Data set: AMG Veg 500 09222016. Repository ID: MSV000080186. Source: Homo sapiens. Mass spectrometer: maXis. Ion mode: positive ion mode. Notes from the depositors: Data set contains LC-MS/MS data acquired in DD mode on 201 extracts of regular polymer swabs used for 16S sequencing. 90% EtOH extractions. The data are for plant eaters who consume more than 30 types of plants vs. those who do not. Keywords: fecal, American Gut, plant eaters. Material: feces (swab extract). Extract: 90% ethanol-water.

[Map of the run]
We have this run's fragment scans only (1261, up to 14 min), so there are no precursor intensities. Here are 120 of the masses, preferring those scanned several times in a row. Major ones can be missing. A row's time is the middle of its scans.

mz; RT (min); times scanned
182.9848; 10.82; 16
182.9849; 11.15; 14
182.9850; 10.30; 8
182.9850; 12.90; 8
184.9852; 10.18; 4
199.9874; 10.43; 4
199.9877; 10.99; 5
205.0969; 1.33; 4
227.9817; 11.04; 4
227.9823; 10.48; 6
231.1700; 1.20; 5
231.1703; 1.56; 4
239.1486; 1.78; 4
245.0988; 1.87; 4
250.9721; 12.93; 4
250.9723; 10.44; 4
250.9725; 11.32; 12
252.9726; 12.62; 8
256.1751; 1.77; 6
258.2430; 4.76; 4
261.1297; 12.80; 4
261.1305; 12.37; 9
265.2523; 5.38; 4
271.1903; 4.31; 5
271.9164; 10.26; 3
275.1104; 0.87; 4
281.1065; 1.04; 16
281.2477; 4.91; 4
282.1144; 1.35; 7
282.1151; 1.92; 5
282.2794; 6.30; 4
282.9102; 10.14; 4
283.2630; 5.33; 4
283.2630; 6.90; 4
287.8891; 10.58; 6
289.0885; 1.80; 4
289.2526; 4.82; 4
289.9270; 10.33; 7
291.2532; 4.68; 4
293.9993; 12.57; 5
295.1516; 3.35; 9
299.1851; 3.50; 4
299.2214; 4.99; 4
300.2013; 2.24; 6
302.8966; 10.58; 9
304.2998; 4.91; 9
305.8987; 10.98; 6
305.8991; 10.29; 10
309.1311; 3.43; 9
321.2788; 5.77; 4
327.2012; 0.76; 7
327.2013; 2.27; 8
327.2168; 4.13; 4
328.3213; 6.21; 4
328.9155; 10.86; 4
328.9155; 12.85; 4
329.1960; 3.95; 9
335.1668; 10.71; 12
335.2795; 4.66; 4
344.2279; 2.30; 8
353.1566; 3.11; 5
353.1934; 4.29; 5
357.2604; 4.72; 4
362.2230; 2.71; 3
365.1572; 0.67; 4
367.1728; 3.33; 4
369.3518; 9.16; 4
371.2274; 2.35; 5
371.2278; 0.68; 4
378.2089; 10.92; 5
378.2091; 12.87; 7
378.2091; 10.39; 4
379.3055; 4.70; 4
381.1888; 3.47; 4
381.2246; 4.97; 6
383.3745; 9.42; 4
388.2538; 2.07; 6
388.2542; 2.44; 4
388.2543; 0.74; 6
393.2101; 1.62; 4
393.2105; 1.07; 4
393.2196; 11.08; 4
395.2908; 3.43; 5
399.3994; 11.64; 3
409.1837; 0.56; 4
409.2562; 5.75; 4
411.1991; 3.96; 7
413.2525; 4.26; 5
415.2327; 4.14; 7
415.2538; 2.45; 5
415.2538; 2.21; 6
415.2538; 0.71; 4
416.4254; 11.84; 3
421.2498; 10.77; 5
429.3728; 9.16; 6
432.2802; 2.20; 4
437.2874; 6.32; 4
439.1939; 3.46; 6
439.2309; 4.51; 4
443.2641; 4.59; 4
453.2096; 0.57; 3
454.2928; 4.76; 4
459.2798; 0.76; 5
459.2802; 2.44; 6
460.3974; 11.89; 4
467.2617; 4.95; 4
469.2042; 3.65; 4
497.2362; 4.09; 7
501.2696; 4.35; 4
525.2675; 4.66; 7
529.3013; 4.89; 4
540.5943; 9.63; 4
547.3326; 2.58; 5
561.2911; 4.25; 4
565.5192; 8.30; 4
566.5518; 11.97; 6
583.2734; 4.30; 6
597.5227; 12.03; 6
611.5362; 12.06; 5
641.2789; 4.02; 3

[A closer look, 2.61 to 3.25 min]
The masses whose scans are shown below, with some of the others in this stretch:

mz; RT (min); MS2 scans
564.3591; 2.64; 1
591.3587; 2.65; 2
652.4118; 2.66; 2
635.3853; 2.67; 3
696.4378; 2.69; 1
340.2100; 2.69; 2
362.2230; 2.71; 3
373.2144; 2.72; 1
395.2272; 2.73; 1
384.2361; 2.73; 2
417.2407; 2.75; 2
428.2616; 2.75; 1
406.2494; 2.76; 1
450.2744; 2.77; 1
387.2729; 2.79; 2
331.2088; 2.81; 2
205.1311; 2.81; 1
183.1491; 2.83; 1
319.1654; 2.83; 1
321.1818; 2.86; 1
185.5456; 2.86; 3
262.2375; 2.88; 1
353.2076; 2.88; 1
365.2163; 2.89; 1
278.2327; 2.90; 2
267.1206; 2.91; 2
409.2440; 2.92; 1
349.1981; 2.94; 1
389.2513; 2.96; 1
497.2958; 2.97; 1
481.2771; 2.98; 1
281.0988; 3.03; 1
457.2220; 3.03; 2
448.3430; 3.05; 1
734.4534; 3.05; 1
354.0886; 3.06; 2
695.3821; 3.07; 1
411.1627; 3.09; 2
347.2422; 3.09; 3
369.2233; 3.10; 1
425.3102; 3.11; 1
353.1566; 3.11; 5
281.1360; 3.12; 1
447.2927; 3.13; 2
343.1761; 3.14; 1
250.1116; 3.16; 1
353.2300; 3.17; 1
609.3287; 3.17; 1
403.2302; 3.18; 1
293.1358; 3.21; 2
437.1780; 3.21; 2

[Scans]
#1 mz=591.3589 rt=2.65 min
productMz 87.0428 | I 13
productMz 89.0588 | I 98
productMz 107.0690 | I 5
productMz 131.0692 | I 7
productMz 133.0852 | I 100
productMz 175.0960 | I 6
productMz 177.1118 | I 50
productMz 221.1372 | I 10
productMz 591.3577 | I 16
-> [M+H]+, C26H54O14, OCCOCCOCCOCCOCCOCCOCCOCCOCCOCCOCCOCCOCCO, HO-PEG13-OH [level 2] A positional isomer or stereoisomer could give the same spectrum.
Peak formulas, by exact mass: 87.0428: C4H7O2+; 89.0588: C4H9O2+; 131.0692: C6H11O3+; 133.0852: C6H13O3+; 175.0960: C8H15O4+; 177.1118: C8H17O4+; 221.1372: C10H21O5+; 591.3577: C26H55O14+ precursor

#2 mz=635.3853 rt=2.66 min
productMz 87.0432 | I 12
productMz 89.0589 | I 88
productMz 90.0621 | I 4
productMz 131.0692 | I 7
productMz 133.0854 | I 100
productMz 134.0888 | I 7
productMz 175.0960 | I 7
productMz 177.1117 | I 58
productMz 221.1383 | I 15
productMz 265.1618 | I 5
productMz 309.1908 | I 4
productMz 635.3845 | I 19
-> [M+H]+ of C28H58O15, probably HO-PEG14-OH, OCCOCCOCCOCCOCCOCCOCCOCCOCCOCCOCCOCCOCCOCCO.
Peak formulas, by exact mass: 87.0432: C4H7O2+; 89.0589: C4H9O2+; 131.0692: C6H11O3+; 133.0854: C6H13O3+; 175.0960: C8H15O4+; 177.1117: C8H17O4+; 221.1383: C10H21O5+; 635.3845: C28H59O15+ precursor
Chance of each structure for C28H58O15 [M+H]+: HO-PEG14-OH, OCCOCCOCCOCCOCCOCCOCCOCCOCCOCCOCCOCCOCCOCCO, p=0.81; none of these, p=0.19

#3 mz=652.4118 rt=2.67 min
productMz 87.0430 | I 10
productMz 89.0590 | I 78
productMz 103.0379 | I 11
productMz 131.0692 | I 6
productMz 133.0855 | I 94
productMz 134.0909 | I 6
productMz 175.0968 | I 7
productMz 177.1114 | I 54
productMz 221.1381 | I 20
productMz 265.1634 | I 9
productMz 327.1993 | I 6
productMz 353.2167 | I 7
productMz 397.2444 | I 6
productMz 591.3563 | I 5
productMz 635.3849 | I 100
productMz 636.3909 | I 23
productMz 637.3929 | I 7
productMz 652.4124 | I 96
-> Comes out with scan 2, and the two masses fit one molecule, C28H58O15, as [M+H]+ there and [M+NH4]+ here. From this scan alone: By mass alone: 133.0855 C6H13O3+, 103.0379 C4H7O3+, 89.0590 C4H9O2+. Commonly read as 133.0855 (polyethylene glycol unit), 89.0590 (polyethylene glycol unit), though other structures fit.

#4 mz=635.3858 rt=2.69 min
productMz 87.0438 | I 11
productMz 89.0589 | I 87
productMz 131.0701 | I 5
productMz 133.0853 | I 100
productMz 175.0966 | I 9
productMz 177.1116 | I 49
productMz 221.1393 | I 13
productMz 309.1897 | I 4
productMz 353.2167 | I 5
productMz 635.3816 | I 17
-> [M+H]+ of C28H58O15, probably HO-PEG14-OH, OCCOCCOCCOCCOCCOCCOCCOCCOCCOCCOCCOCCOCCOCCO.
Peak formulas, by exact mass: 87.0438: C4H7O2+; 89.0589: C4H9O2+; 131.0701: C6H11O3+; 133.0853: C6H13O3+; 175.0966: C8H15O4+; 177.1116: C8H17O4+; 309.1897: C14H29O7+; 353.2167: C16H33O8+; 635.3816: C28H59O15+ precursor
Chance of each structure for C28H58O15 [M+H]+: HO-PEG14-OH, OCCOCCOCCOCCOCCOCCOCCOCCOCCOCCOCCOCCOCCOCCO, p=0.80; none of these, p=0.20

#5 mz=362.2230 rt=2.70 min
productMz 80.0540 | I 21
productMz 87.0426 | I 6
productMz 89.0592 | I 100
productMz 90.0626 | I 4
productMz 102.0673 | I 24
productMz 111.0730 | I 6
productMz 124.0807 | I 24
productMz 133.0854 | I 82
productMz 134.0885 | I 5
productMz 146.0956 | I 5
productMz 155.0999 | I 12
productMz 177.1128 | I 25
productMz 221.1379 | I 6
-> By mass alone: 146.0956 C10H12N+, 133.0854 C6H13O3+, 89.0592 C4H9O2+. Commonly read as 133.0854 (polyethylene glycol unit), 89.0592 (polyethylene glycol unit), though other structures fit.

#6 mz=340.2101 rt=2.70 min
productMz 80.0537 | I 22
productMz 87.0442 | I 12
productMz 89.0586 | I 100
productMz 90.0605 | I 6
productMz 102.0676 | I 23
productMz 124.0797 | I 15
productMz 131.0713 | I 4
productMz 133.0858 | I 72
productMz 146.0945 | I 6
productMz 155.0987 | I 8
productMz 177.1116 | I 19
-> By mass alone: 133.0858 C6H13O3+, 87.0442 C4H7O2+. Commonly read as 133.0858 (polyethylene glycol unit), though other structures fit.

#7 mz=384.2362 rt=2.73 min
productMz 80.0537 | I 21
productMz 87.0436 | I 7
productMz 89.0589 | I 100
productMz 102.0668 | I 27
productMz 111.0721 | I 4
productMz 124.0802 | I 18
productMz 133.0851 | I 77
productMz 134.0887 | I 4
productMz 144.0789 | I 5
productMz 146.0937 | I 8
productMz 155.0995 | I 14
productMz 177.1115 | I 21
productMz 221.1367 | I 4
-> Formula candidates: C20H34NO6+, score 0.15. By mass alone: 133.0851 C6H13O3+, 89.0589 C4H9O2+, 87.0436 C4H7O2+. Commonly read as 133.0851 (polyethylene glycol unit), 89.0589 (polyethylene glycol unit), though other structures fit.

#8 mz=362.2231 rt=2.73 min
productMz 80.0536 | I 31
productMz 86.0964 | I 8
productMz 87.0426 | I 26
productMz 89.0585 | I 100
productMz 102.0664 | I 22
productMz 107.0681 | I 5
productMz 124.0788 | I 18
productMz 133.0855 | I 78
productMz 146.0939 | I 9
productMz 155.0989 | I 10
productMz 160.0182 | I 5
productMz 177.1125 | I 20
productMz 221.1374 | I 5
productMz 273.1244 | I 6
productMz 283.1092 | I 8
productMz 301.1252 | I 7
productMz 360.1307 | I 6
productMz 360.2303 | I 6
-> By mass alone: 133.0855 C6H13O3+, 86.0964 C5H12N+. Commonly read as 133.0855 (polyethylene glycol unit), though other structures fit.

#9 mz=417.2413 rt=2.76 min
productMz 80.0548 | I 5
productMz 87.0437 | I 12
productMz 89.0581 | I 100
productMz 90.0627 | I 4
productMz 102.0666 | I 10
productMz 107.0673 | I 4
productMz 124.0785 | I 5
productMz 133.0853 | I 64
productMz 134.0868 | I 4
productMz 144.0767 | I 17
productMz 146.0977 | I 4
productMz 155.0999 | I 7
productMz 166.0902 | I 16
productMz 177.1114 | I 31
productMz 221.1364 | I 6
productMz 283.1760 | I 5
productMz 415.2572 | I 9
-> Reads as magnesium adduct ion (MgC13H37N4O9+).

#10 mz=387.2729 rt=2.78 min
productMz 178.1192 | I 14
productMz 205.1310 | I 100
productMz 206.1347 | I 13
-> Composition C20H36N4NaO2+; not identified further.
Peak formulas, by exact mass: 178.1192: C9H17NNaO+; 205.1310: C10H18N2NaO+

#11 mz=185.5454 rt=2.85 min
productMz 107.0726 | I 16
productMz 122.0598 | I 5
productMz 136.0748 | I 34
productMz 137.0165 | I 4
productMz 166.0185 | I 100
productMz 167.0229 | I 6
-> Unknown.

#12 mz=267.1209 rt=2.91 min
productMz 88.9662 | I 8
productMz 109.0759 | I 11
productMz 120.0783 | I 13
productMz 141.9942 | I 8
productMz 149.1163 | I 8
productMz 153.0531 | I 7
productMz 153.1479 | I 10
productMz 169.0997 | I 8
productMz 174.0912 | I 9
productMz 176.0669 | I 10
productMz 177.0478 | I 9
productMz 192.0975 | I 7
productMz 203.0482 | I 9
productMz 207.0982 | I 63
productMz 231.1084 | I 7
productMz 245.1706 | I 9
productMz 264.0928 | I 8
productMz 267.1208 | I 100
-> Neutral losses: C2H4O2 to 207.0982. By mass alone: 149.1163 C7H17O3+, 109.0759 C6H9N2+.

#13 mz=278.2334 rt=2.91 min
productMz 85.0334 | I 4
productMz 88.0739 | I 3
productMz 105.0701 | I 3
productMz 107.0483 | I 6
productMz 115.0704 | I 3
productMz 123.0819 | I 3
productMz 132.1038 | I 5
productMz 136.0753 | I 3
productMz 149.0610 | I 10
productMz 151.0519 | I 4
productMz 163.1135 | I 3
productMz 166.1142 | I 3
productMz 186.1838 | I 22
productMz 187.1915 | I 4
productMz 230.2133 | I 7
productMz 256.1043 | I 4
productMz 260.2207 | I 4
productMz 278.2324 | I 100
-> Tentative composition C14H32NO4+. A better scan would help confirm this.

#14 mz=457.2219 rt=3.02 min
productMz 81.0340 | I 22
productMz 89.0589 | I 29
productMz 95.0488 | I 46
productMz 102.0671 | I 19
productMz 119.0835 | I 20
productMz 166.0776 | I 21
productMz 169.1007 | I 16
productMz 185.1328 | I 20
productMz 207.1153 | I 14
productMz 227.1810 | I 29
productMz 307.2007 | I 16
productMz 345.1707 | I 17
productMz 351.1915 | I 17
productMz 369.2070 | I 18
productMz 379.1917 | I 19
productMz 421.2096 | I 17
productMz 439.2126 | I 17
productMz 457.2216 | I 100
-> Tentative composition C26H33O7+.

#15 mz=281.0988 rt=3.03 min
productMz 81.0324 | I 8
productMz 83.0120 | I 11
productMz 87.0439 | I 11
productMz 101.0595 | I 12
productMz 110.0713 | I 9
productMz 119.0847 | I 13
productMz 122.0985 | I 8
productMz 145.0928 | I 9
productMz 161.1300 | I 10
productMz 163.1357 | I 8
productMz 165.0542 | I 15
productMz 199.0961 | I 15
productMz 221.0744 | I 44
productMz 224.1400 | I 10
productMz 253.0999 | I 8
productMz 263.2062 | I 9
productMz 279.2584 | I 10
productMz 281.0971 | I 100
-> By mass alone: 119.0847 C9H11+, 101.0595 C5H9O2+, 87.0439 C4H7O2+, 83.0120 C4H3O2+.

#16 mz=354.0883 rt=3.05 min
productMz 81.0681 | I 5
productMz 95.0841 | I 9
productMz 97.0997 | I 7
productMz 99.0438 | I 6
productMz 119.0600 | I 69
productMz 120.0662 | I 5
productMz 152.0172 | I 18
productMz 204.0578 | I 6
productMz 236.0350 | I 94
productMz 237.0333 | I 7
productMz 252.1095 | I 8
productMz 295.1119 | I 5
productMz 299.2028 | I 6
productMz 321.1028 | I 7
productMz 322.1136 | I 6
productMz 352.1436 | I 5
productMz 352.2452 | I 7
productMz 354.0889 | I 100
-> By mass alone: 119.0600 C7H7N2+, 99.0438 C5H7O2+.

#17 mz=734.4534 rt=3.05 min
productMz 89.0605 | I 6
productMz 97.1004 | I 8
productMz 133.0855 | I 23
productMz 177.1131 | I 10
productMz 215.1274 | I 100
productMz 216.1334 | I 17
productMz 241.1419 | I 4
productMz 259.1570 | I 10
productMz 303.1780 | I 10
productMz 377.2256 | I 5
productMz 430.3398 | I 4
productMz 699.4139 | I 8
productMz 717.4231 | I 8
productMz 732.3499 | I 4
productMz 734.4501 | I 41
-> Likely formula C33H64O16 ([M+NH4]+, ion C33H68NO16+).
Peak formulas, by exact mass: 97.1004: C7H13+; 133.0855: C6H13O3+; 177.1131: C11H15NO+•; 215.1274: C11H19O4+; 241.1419: C13H21O4+; 303.1780: C15H27O6+; 377.2256: C29H29+; 699.4139: C33H63O15+ (H2O + NH3 lost); 717.4231: C33H65O16+ (NH3 lost); 734.4501: C33H68NO16+ precursor
Chance of each structure for C33H64O16 [M+NH4]+: O=C(O)CCCCCCCC(=O)OCCOCCOCCOCCOCCOCCOCCOCCOCCOCCOCCOCCO (in silico), p=0.19; none of these, p=0.81

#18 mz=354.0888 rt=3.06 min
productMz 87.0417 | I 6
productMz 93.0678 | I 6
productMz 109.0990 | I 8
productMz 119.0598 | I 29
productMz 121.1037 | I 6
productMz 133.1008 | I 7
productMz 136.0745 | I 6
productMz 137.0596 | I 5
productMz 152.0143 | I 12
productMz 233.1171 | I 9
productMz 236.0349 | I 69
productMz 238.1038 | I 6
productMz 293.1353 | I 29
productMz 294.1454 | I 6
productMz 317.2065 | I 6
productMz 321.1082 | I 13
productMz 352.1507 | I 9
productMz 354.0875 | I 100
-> Likely formula C16H14F3N3OS ([M+H]+, ion C16H15F3N3OS+). Likely class: Benzimidazoles.
Peak formulas, by exact mass: 119.0598: C7H7N2+; 136.0745: C8H10NO+; 236.0349: C9H9F3NOS+; 354.0875: C16H15F3N3OS+ precursor
Chance of each structure for C16H14F3N3OS [M+H]+: Cc1c(OCC(F)(F)F)ccnc1CSc1nc2ccccc2[nH]1, p=0.47; none of these, p=0.53

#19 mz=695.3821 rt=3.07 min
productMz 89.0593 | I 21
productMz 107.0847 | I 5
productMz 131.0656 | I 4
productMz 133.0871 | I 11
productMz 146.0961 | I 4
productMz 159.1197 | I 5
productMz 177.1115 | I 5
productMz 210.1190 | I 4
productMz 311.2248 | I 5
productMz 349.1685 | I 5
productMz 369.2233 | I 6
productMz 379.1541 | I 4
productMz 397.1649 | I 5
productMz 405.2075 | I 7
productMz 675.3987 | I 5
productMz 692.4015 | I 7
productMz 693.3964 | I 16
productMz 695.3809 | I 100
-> Tentative composition C31H60NaO15+. This ion alone may not settle the call.

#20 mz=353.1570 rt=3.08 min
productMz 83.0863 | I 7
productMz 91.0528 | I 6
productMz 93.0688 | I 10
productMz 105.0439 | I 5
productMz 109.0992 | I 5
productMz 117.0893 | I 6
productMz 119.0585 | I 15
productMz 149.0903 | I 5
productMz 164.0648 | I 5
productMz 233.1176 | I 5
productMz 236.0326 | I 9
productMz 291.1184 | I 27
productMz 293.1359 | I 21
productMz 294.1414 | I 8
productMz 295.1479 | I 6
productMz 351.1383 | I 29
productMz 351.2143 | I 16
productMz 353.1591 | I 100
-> Neutral losses: C2H4O2 to 293.1359. By mass alone: 105.0439 C6H5N2+.

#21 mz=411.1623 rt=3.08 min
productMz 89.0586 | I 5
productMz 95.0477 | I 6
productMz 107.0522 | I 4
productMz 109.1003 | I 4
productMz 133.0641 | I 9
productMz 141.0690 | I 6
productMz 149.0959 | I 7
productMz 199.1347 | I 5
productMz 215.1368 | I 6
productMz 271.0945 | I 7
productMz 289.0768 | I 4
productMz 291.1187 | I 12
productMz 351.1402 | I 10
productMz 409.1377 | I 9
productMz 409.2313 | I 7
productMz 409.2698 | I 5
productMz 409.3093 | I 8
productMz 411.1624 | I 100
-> Tentative composition C18H28NaO9+.

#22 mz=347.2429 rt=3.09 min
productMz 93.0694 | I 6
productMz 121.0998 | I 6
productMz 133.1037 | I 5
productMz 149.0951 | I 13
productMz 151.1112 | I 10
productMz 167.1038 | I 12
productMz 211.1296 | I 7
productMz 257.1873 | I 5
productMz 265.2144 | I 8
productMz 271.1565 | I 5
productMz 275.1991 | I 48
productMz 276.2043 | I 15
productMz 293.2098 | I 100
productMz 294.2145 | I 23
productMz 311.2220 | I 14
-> Likely formula C18H34O6 ([M+H]+, ion C18H35O6+).
Peak formulas, by exact mass: 93.0694: C7H9+; 121.0998: C9H13+; 149.0951: C10H13O+; 151.1112: C10H15O+; 265.2144: C17H29O2+; 275.1991: C18H27O2+; 293.2098: C18H29O3+ (3 H2O lost)

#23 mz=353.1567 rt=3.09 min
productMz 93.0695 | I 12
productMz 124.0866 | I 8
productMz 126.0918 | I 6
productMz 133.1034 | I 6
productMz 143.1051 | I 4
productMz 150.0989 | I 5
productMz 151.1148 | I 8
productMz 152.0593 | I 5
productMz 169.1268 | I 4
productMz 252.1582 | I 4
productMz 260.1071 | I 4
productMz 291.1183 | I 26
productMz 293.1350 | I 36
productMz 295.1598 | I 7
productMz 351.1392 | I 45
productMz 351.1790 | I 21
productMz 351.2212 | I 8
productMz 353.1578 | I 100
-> Neutral losses: C2H4O2 to 293.1350. By mass alone: 124.0866 C6H10N3+, 93.0695 C7H9+.

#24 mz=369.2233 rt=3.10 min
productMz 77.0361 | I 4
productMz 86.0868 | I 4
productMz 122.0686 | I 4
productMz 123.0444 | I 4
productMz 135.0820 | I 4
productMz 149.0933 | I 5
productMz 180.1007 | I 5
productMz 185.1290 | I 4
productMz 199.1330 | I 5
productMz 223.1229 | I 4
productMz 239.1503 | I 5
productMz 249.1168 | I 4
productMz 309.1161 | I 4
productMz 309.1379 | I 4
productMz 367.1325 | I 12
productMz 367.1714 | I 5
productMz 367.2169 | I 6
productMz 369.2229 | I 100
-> Comes out with scan 22, and together they fit one molecule, C18H34O6, as [M+H]+ there and [M+Na]+ here. So this ion is probably C18H34NaO6+.

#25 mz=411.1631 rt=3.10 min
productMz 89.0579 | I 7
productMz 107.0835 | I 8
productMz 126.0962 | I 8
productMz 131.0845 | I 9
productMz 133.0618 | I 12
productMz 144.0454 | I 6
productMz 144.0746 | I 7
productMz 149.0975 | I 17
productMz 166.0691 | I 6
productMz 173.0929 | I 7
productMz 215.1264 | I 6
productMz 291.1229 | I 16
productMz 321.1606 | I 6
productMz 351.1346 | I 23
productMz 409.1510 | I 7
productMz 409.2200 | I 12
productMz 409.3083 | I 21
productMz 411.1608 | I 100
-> Tentative composition C18H28NaO9+. A better scan would help confirm this.

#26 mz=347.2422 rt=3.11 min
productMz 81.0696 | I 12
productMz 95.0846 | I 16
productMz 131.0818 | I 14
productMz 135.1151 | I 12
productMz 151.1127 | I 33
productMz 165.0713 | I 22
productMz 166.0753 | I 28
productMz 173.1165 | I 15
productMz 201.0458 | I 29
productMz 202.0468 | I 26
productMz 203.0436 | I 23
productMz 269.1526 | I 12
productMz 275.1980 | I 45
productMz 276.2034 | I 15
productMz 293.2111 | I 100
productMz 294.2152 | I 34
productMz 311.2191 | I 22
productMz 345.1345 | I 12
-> Tentative composition C18H35O6+.

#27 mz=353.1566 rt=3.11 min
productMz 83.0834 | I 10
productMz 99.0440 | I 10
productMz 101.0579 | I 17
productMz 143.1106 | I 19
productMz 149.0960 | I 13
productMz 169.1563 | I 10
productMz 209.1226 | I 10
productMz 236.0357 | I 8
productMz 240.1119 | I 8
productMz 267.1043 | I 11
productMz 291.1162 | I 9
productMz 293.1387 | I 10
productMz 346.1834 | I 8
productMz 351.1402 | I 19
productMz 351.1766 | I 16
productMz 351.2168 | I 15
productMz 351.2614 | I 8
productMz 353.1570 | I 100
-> Tentative composition C16H26NaO7+. A better scan would help confirm this.

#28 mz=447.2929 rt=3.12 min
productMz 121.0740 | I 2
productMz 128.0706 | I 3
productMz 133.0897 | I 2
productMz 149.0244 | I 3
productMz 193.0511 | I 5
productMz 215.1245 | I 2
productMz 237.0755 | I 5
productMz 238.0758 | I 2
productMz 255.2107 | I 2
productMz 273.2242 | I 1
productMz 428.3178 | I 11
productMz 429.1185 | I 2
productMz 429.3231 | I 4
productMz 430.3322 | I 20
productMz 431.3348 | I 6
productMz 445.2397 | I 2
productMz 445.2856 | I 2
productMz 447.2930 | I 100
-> Tentative composition C21H44NaO8+. This ion alone may not settle the call.

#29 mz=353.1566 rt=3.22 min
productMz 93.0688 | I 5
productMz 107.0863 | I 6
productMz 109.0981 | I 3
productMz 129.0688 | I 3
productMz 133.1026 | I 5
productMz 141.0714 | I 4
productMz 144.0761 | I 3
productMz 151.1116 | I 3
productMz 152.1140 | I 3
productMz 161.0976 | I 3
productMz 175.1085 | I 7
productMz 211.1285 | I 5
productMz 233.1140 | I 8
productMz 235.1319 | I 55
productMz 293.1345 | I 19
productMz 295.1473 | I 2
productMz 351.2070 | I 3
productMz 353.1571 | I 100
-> Tentative composition C16H26NaO7+.
Peak formulas, by exact mass: 93.0688: C7H9+; 129.0688: C10H9+; 151.1116: C10H15O+; 175.1085: C10H16NaO+; 233.1140: C12H18NaO3+; 235.1319: C14H19O3+; 293.1345: C14H22NaO5+ (C2H4O2 lost); 353.1571: C16H26NaO7+ precursor

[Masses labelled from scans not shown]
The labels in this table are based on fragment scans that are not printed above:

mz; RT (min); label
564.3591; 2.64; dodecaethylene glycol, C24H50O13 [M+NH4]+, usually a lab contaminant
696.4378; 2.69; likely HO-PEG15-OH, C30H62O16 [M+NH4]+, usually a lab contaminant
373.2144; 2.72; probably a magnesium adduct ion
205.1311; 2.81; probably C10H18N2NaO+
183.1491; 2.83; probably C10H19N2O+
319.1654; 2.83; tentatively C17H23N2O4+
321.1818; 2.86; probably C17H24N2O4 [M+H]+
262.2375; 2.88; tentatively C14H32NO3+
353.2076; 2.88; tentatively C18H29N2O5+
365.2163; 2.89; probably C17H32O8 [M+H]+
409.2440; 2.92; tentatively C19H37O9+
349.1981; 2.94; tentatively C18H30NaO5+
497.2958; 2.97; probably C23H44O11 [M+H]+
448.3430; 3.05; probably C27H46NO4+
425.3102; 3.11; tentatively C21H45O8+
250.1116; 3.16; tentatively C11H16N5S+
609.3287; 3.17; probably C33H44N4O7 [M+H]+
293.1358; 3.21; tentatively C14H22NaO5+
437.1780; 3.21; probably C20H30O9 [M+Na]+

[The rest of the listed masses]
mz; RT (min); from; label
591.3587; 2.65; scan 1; putatively HO-PEG13-OH, C26H54O14 [M+H]+, usually a lab contaminant
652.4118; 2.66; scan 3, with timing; probably [M+NH4]+ of the molecule that gives 635.3853 (likely HO-PEG14-OH), usually a lab contaminant
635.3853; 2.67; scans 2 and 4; likely HO-PEG14-OH, C28H58O15 [M+H]+, usually a lab contaminant
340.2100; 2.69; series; likely an ethoxylated polymer, one of a series with steps of C2H4O
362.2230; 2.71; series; likely an ethoxylated polymer, one of a series with steps of C2H4O
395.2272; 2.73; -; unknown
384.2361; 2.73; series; likely an ethoxylated polymer, one of a series with steps of C2H4O
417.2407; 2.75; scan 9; probably a magnesium adduct ion
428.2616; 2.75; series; likely an ethoxylated polymer, one of a series with steps of C2H4O
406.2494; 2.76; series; likely an ethoxylated polymer, one of a series with steps of C2H4O
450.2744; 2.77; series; likely an ethoxylated polymer, one of a series with steps of C2H4O
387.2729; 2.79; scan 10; C20H36N4NaO2+
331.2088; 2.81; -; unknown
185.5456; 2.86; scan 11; unknown
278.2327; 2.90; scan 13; tentatively C14H32NO4+
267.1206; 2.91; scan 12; unknown
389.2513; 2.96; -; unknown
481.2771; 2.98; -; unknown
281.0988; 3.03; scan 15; unknown
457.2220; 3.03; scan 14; tentatively C26H33O7+
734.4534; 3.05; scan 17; probably C33H64O16 [M+NH4]+
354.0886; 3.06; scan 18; probably C16H14F3N3OS [M+H]+
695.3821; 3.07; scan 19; tentatively C31H60NaO15+
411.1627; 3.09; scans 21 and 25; tentatively C18H28NaO9+
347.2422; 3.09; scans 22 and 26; probably C18H34O6 [M+H]+
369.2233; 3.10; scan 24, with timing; probably [M+Na]+ of the molecule that gives 347.2422 (C18H34O6)
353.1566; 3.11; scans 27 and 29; tentatively C16H26NaO7+
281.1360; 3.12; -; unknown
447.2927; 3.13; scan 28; tentatively C21H44NaO8+
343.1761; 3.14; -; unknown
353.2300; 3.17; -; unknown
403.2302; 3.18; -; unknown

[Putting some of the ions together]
- At 2.67 min, 2 masses probably come from one molecule, likely HO-PEG14-OH (C28H58O15), usually a lab contaminant: 635.3853 [M+H]+ and 652.4118 [M+NH4]+.
- At 3.09 min, 2 masses probably come from one molecule, C18H34O6: 347.2422 [M+H]+ and 369.2233 [M+Na]+.